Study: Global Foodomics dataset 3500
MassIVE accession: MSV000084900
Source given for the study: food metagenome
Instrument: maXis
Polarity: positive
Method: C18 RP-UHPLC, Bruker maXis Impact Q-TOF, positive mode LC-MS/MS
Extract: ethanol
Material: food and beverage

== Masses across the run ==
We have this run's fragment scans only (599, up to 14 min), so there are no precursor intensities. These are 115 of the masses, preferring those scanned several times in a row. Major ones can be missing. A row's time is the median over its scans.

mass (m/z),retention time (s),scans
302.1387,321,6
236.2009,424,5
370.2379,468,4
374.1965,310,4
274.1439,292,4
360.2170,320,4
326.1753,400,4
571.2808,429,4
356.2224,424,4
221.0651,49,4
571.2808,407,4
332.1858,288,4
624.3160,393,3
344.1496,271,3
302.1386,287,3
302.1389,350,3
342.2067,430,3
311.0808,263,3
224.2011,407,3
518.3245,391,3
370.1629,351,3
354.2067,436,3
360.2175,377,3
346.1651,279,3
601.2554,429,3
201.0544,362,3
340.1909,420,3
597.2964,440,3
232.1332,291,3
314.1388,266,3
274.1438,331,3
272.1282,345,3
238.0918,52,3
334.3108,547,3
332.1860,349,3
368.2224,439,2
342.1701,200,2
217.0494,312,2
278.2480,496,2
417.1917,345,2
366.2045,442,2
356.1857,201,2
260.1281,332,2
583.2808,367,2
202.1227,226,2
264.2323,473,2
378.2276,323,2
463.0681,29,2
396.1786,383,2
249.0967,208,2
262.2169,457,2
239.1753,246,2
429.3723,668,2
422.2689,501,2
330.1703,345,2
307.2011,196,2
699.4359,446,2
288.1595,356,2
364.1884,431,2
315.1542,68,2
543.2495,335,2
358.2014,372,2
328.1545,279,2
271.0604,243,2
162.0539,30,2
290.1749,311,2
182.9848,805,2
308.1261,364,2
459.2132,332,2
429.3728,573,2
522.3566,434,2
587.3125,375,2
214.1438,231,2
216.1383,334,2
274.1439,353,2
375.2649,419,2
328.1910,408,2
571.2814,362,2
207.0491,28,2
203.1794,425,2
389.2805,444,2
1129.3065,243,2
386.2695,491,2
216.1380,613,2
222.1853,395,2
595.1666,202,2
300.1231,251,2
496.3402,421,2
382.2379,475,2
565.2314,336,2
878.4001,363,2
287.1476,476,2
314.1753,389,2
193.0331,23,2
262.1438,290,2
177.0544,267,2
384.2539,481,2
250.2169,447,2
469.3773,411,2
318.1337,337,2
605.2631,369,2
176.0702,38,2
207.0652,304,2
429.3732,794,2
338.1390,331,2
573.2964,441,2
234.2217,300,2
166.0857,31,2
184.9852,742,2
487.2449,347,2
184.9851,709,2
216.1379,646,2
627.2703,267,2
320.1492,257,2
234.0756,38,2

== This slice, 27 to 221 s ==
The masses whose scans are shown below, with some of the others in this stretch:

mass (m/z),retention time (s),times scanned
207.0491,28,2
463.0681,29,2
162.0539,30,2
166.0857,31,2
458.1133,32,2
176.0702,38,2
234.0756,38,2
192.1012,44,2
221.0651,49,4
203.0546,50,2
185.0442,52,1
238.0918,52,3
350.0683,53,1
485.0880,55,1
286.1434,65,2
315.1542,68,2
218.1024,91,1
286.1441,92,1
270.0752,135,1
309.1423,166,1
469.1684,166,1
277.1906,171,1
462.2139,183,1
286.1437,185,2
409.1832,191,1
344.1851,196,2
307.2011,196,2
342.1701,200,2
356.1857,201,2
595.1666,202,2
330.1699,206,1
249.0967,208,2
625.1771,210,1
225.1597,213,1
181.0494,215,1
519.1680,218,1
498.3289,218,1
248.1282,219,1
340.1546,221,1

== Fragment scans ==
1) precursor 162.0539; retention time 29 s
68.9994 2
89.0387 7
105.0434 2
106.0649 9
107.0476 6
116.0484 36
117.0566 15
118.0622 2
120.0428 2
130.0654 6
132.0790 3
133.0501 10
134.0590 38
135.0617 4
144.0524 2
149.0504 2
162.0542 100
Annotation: Losses from the precursor: CO to 134.0590, CH2O2 to 116.0484. Low-mass fragments fit 130.0654 C9H8N+, 106.0649 C7H8N+, 89.0387 C7H5+. No confident formula. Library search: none.

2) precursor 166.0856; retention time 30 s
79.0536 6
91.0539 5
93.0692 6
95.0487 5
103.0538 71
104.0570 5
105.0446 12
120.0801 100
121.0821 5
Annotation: Phenylalanine, C9H11NO2, [M+H]+, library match (level 2). SMILES NC(Cc1ccccc1)C(=O)O.
Fragment ions: 120.0801 = C8H10N+ phenylalanine immonium | 103.0538 = C8H7+ | 95.0487 = C6H7O+ | 93.0692 = C7H9+ (piece *Cc1ccccc1) | 91.0539 = C7H7+ benzyl/tropylium | 79.0536 = C6H7+ (piece *c1ccccc1)

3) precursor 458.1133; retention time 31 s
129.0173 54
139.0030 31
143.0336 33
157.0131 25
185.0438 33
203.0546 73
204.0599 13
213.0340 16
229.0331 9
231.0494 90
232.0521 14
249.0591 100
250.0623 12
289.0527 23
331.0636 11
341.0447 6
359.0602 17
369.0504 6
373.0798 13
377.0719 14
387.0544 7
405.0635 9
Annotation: Low-mass fragments fit 157.0131 C6H5O5+, 143.0336 C6H7O4+. No confident formula. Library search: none.

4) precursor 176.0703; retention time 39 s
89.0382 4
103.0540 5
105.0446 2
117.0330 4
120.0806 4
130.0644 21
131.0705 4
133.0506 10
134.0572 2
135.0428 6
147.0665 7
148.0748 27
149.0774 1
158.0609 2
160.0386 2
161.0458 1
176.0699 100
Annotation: Likely formula C10H9NO2 ([M+H]+, ion C10H10NO2+).
Fragment ions: 176.0699 = C10H10NO2+ (precursor) | 160.0386 = C9H6NO2+ | 148.0748 = C9H10NO+ | 130.0644 = C9H8N+ | 120.0806 = C8H10N+ | 117.0330 = C8H5O+ | 103.0540 = C8H7+ | 89.0382 = C7H5+
Ranked candidates for C10H9NO2 [M+H]+: 1-methylisoquinoline-6,7-diol, Cc1nccc2cc(O)c(O)cc12, p=0.06 | 2-methylquinoline-6,7-diol, Cc1ccc2cc(O)c(O)cc2n1, p=0.04 | none of these, p=0.90

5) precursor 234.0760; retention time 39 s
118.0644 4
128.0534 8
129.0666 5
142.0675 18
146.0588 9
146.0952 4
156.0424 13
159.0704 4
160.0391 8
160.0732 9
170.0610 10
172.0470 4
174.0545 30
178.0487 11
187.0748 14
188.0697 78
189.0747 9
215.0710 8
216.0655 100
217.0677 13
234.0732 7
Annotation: Ion formula C12H12NO4+; adduct and structure open. This ion alone may not settle the call.
Fragment ions: 234.0732 = C12H12NO4+ (precursor) | 216.0655 = C12H10NO3+ | 188.0697 = C11H10NO2+ | 178.0487 = C9H8NO3+ | 174.0545 = C10H8NO2+ | 160.0391 = C9H6NO2+ | 156.0424 = C7H8O4+• | 118.0644 = C8H8N+

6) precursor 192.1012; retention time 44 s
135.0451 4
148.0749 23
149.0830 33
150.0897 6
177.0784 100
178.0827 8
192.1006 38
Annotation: Ion formula C11H14NO2+; adduct and structure open.
Fragment ions: 192.1006 = C11H14NO2+ (precursor) | 177.0784 = C10H11NO2+• | 149.0830 = C9H11NO+• | 148.0749 = C9H10NO+

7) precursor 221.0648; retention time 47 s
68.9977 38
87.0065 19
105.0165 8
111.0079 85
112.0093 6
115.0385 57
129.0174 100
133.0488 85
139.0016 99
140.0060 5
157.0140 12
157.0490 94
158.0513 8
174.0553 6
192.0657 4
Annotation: Likely formula C8H12O7 ([M+H]+, ion C8H13O7+). Class: Carboxylic acids and derivatives.
Fragment ions: 157.0490 = C7H9O4+ | 133.0488 = C5H9O4+ | 129.0174 = C5H5O4+ | 115.0385 = C5H7O3+ | 111.0079 = C5H3O3+ | 68.9977 = C3HO2+
Ranked candidates for C8H12O7 [M+H]+: 2-(2-ethoxy-2-oxoethyl)-2-hydroxybutanedioic acid, CCOC(=O)CC(O)(CC(=O)O)C(=O)O, p=0.40 | Citronensauredimethylester, COC(=O)CC(O)(CC(=O)OC)C(=O)O, p=0.04 | 3-ethoxycarbonyl-3-hydroxypentanedioic acid, CCOC(=O)C(O)(CC(=O)O)CC(=O)O, p=0.03 | none of these, p=0.53

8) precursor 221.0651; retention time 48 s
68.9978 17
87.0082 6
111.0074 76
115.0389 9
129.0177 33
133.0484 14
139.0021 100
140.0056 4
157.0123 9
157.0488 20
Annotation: Likely formula C8H12O7 ([M+H]+, ion C8H13O7+).
Fragment ions: 157.0488 = C7H9O4+ | 157.0123 = C6H5O5+ | 129.0177 = C5H5O4+ | 115.0389 = C5H7O3+ | 111.0074 = C5H3O3+ | 87.0082 = C3H3O3+ | 68.9978 = C3HO2+
Ranked candidates for C8H12O7 [M+H]+: 2-(2-ethoxy-2-oxoethyl)-2-hydroxybutanedioic acid, CCOC(=O)CC(O)(CC(=O)O)C(=O)O, p=0.40 | Citronensauredimethylester, COC(=O)CC(O)(CC(=O)OC)C(=O)O, p=0.04 | 3-ethoxycarbonyl-3-hydroxypentanedioic acid, CCOC(=O)C(O)(CC(=O)O)CC(=O)O, p=0.03 | none of these, p=0.53

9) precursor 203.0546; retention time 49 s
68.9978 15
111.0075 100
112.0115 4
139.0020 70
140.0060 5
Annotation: Likely formula C8H10O6 ([M+H]+, ion C8H11O6+). Class: Carboxylic acids and derivatives.
Fragment ions: 111.0075 = C5H3O3+ | 68.9978 = C3HO2+

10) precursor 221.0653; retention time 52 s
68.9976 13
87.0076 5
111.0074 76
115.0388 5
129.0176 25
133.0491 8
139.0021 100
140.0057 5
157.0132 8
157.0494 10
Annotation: Likely formula C8H12O7 ([M+H]+, ion C8H13O7+). Class: Carboxylic acids and derivatives.
Fragment ions: 157.0494 = C7H9O4+ | 157.0132 = C6H5O5+ | 133.0491 = C5H9O4+ | 129.0176 = C5H5O4+ | 115.0388 = C5H7O3+ | 111.0074 = C5H3O3+ | 87.0076 = C3H3O3+ | 68.9976 = C3HO2+
Ranked candidates for C8H12O7 [M+H]+: 2-(2-ethoxy-2-oxoethyl)-2-hydroxybutanedioic acid, CCOC(=O)CC(O)(CC(=O)O)C(=O)O, p=0.40 | Citronensauredimethylester, COC(=O)CC(O)(CC(=O)OC)C(=O)O, p=0.04 | 3-ethoxycarbonyl-3-hydroxypentanedioic acid, CCOC(=O)C(O)(CC(=O)O)CC(=O)O, p=0.03 | none of these, p=0.53

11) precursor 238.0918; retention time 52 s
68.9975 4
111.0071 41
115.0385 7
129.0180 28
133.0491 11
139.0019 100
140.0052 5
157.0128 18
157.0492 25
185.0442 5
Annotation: Elutes with scan 7, and together they fit one molecule, C8H12O7, as [M+H]+ there and [M+NH4]+ here. That would make the ion C8H16NO7+.
Fragment ions: 185.0442 = C8H9O5+ | 157.0492 = C7H9O4+ | 157.0128 = C6H5O5+ | 133.0491 = C5H9O4+ | 129.0180 = C5H5O4+ | 115.0385 = C5H7O3+ | 111.0071 = C5H3O3+ | 68.9975 = C3HO2+
Ranked candidates for C8H12O7 [M+NH4]+: 2-(2-ethoxy-2-oxoethyl)-2-hydroxybutanedioic acid, CCOC(=O)CC(O)(CC(=O)O)C(=O)O, p=0.24 | 3-ethoxycarbonyl-3-hydroxypentanedioic acid, CCOC(=O)C(O)(CC(=O)O)CC(=O)O, p=0.06 | none of these, p=0.70

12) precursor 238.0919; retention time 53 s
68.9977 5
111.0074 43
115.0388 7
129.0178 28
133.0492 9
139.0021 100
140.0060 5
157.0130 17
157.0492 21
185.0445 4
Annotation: Comes out with scan 7, and together they fit one molecule, C8H12O7, as [M+H]+ there and [M+NH4]+ here. That would make the ion C8H16NO7+.
Fragment ions: 185.0445 = C8H9O5+ | 157.0492 = C7H9O4+ | 157.0130 = C6H5O5+ | 133.0492 = C5H9O4+ | 129.0178 = C5H5O4+ | 115.0388 = C5H7O3+ | 111.0074 = C5H3O3+ | 68.9977 = C3HO2+
Ranked candidates for C8H12O7 [M+NH4]+: 2-(2-ethoxy-2-oxoethyl)-2-hydroxybutanedioic acid, CCOC(=O)CC(O)(CC(=O)O)C(=O)O, p=0.24 | 3-ethoxycarbonyl-3-hydroxypentanedioic acid, CCOC(=O)C(O)(CC(=O)O)CC(=O)O, p=0.06 | none of these, p=0.70

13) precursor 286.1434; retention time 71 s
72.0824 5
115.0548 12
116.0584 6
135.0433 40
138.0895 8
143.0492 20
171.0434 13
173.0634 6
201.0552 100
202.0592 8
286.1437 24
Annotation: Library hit: Piperine; C17H19NO3; [M+H]+; O=C(C=CC=Cc1ccc2c(c1)OCO2)N1CCCCC1. Belongs to Alkaloids and derivatives.
Fragment ions: 286.1437 = C17H20NO3+ (precursor) | 201.0552 = C12H9O3+ (piece *C(=O)C=CC=Cc1ccc2c(c1)OCO2) | 171.0434 = C11H7O2+ | 143.0492 = C10H7O+ | 115.0548 = C9H7+

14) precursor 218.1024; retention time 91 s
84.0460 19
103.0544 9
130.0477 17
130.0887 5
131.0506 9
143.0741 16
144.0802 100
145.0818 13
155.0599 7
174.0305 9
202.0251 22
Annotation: No confident formula. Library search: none.

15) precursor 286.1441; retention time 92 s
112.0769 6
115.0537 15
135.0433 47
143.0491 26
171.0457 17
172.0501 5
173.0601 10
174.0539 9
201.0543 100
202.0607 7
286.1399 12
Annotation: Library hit: Piperine; C17H19NO3; [M+H]+; O=C(C=CC=Cc1ccc2c(c1)OCO2)N1CCCCC1. Belongs to Alkaloids and derivatives.
Fragment ions: 201.0543 = C12H9O3+ (piece *C(=O)C=CC=Cc1ccc2c(c1)OCO2) | 173.0601 = C11H9O2+ (piece *C=CC=Cc1ccc2c(c1)OCO2) | 143.0491 = C10H7O+ | 115.0537 = C9H7+

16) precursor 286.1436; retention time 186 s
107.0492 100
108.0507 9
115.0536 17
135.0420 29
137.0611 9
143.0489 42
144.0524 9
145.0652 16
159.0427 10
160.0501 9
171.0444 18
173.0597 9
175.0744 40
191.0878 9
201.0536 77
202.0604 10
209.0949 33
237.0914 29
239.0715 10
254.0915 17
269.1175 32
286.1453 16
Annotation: Ion formula C17H20NO3+; adduct and structure open. Class: Isoquinolines and derivatives.
Fragment ions: 286.1453 = C17H20NO3+ (precursor) | 269.1175 = C17H17O3+ | 237.0914 = C16H13O2+ | 209.0949 = C15H13O+ | 201.0536 = C12H9O3+ | 175.0744 = C11H11O2+ | 173.0597 = C11H9O2+ | 171.0444 = C11H7O2+ | 145.0652 = C10H9O+ | 143.0489 = C10H7O+ | 115.0536 = C9H7+ | 107.0492 = C7H7O+

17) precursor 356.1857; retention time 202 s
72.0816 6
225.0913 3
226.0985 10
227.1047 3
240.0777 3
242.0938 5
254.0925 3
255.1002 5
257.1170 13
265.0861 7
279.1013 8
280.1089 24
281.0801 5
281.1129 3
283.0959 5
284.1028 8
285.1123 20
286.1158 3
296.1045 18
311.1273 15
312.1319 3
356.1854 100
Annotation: Ion formula C21H26NO4+; adduct and structure open.
Fragment ions: 356.1854 = C21H26NO4+ (precursor) | 311.1273 = C19H19O4+ | 296.1045 = C18H16O4+• | 285.1123 = C17H17O4+ | 283.0959 = C17H15O4+ | 280.1089 = C18H16O3+• | 279.1013 = C18H15O3+ | 257.1170 = C16H17O3+ | 254.0925 = C16H14O3+• | 242.0938 = C15H14O3+• | 240.0777 = C15H12O3+• | 226.0985 = C15H14O2+• | 225.0913 = C15H13O2+ | 72.0816 = C4H10N+

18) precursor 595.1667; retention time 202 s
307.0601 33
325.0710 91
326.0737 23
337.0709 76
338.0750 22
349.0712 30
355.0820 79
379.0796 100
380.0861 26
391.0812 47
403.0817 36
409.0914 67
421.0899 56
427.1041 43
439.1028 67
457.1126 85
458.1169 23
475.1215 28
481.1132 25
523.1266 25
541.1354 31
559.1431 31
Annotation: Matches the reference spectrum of Vicenin 2. Formula C27H30O15, ion [M+H]+, structure O=c1cc(-c2ccc(O)cc2)oc2c(C3OC(CO)C(O)C(O)C3O)c(O)c(C3OC(CO)C(O)C(O)C3O)c(O)c12. Ambiguous: 5,7-dihydroxy-3-(4-hydroxyphenyl)-6,8-bis[3,4,5-trihydroxy-6-(hydroxymethyl)oxan-2-yl]chromen-4-one (O=c1c(-c2ccc(O)cc2)coc2c(C3OC(CO)C(O)C(O)C3O)c(O)c(C3OC(CO)C(O)C(O)C3O)c(O)c12) fits too. Class: Phenylpropanoids and polyketides > Flavonoids.
Fragment ions: 559.1431 = C27H27O13+ | 541.1354 = C27H25O12+ | 481.1132 = C25H21O10+ | 475.1215 = C23H23O11+ | 457.1126 = C23H21O10+ | 355.0820 = C19H15O7+ | 337.0709 = C19H13O6+ | 325.0710 = C18H13O6+ | 307.0601 = C18H11O5+

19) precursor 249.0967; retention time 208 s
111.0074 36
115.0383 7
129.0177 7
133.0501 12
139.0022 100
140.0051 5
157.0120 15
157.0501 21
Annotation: Likely formula C10H16O7 ([M+H]+, ion C10H17O7+). Some main peaks are unassigned, so the spectrum may be mixed.

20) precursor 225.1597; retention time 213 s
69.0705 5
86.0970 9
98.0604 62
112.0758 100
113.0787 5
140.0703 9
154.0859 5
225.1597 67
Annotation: [M+H]+ of C12H20N2O2; best candidate, uncertain: 1-piperidin-1-yl-3-pyrrolidin-1-ylpropane-1,3-dione, O=C(CC(=O)N1CCCC1)N1CCCCC1.
Fragment ions: 225.1597 = C12H21N2O2+ (precursor) | 154.0859 = C8H12NO2+ | 140.0703 = C7H10NO2+ | 112.0758 = C6H10NO+ | 98.0604 = C5H8NO+ | 86.0970 = C5H12N+ | 69.0705 = C5H9+
Ranked candidates for C12H20N2O2 [M+H]+: 1-piperidin-1-yl-3-pyrrolidin-1-ylpropane-1,3-dione, O=C(CC(=O)N1CCCC1)N1CCCCC1, p=0.61 | none of these, p=0.39

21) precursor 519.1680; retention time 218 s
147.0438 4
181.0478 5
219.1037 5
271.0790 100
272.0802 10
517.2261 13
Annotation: Ion formula probably C20H32NaO14+.
Fragment ions: 271.0790 = C10H16NaO7+ | 181.0478 = C7H10NaO4+ | 147.0438 = C9H7O2+

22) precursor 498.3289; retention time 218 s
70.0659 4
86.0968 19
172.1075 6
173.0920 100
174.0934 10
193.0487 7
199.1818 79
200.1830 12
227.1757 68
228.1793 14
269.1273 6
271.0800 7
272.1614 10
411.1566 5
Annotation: Low-mass fragments fit 173.0920 C7H13N2O3+, 172.1075 C7H14N3O2+, 86.0968 C5H12N+. No confident formula. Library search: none.

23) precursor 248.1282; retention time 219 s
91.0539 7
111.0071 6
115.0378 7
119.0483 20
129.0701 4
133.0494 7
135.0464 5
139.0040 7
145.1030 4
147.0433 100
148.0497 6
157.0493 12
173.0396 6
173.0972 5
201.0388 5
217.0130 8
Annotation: Ion formula probably C14H18NO3+. This ion alone may not settle the call.
Fragment ions: 147.0433 = C9H7O2+ | 129.0701 = C10H9+ | 119.0483 = C8H7O+ | 111.0071 = C5H3O3+ | 91.0539 = C7H7+

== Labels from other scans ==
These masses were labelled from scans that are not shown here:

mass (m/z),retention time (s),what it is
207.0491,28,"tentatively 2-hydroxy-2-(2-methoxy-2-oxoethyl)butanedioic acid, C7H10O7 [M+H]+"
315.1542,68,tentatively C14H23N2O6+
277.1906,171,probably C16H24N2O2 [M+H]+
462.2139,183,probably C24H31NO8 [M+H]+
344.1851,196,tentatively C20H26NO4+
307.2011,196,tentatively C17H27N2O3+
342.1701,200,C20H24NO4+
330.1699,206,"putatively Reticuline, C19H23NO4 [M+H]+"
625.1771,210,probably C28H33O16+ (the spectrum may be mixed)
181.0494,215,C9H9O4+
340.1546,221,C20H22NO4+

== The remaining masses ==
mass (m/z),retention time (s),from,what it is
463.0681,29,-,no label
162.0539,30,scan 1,no label
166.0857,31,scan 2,"putatively Phenylalanine, C9H11NO2 [M+H]+"
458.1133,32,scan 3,no label
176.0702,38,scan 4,probably C10H9NO2 [M+H]+
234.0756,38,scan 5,probably C12H12NO4+
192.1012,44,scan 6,C11H14NO2+
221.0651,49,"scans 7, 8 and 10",probably C8H12O7 [M+H]+
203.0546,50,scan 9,probably C8H10O6 [M+H]+
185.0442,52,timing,probably [M+H-2H2O]+ of the molecule that gives 221.0651 (C8H12O7)
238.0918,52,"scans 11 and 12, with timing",probably [M+NH4]+ of the molecule that gives 221.0651 (C8H12O7)
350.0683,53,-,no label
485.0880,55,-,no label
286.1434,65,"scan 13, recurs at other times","putatively Piperine, C17H19NO3 [M+H]+ (perhaps background, or a peak's tail)"
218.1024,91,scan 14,no label
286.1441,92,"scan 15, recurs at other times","putatively Piperine, C17H19NO3 [M+H]+ (perhaps background, or a peak's tail)"
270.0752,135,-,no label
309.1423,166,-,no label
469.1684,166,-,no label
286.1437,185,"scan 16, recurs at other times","C17H20NO3+ (perhaps background, or a peak's tail)"
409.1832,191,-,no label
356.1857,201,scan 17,C21H26NO4+
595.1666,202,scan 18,"putatively Vicenin 2 or an isomer, C27H30O15 [M+H]+"
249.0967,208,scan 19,probably C10H16O7 [M+H]+ (the spectrum may be mixed)
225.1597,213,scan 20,"tentatively 1-piperidin-1-yl-3-pyrrolidin-1-ylpropane-1,3-dione, C12H20N2O2 [M+H]+"
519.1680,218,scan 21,tentatively C20H32NaO14+
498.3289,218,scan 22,no label
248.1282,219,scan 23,tentatively C14H18NO3+

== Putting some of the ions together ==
- At 49 s, 3 masses probably come from one molecule, C8H12O7: 221.0651 [M+H]+, 238.0918 [M+NH4]+ and 185.0442 [M+H-2H2O]+.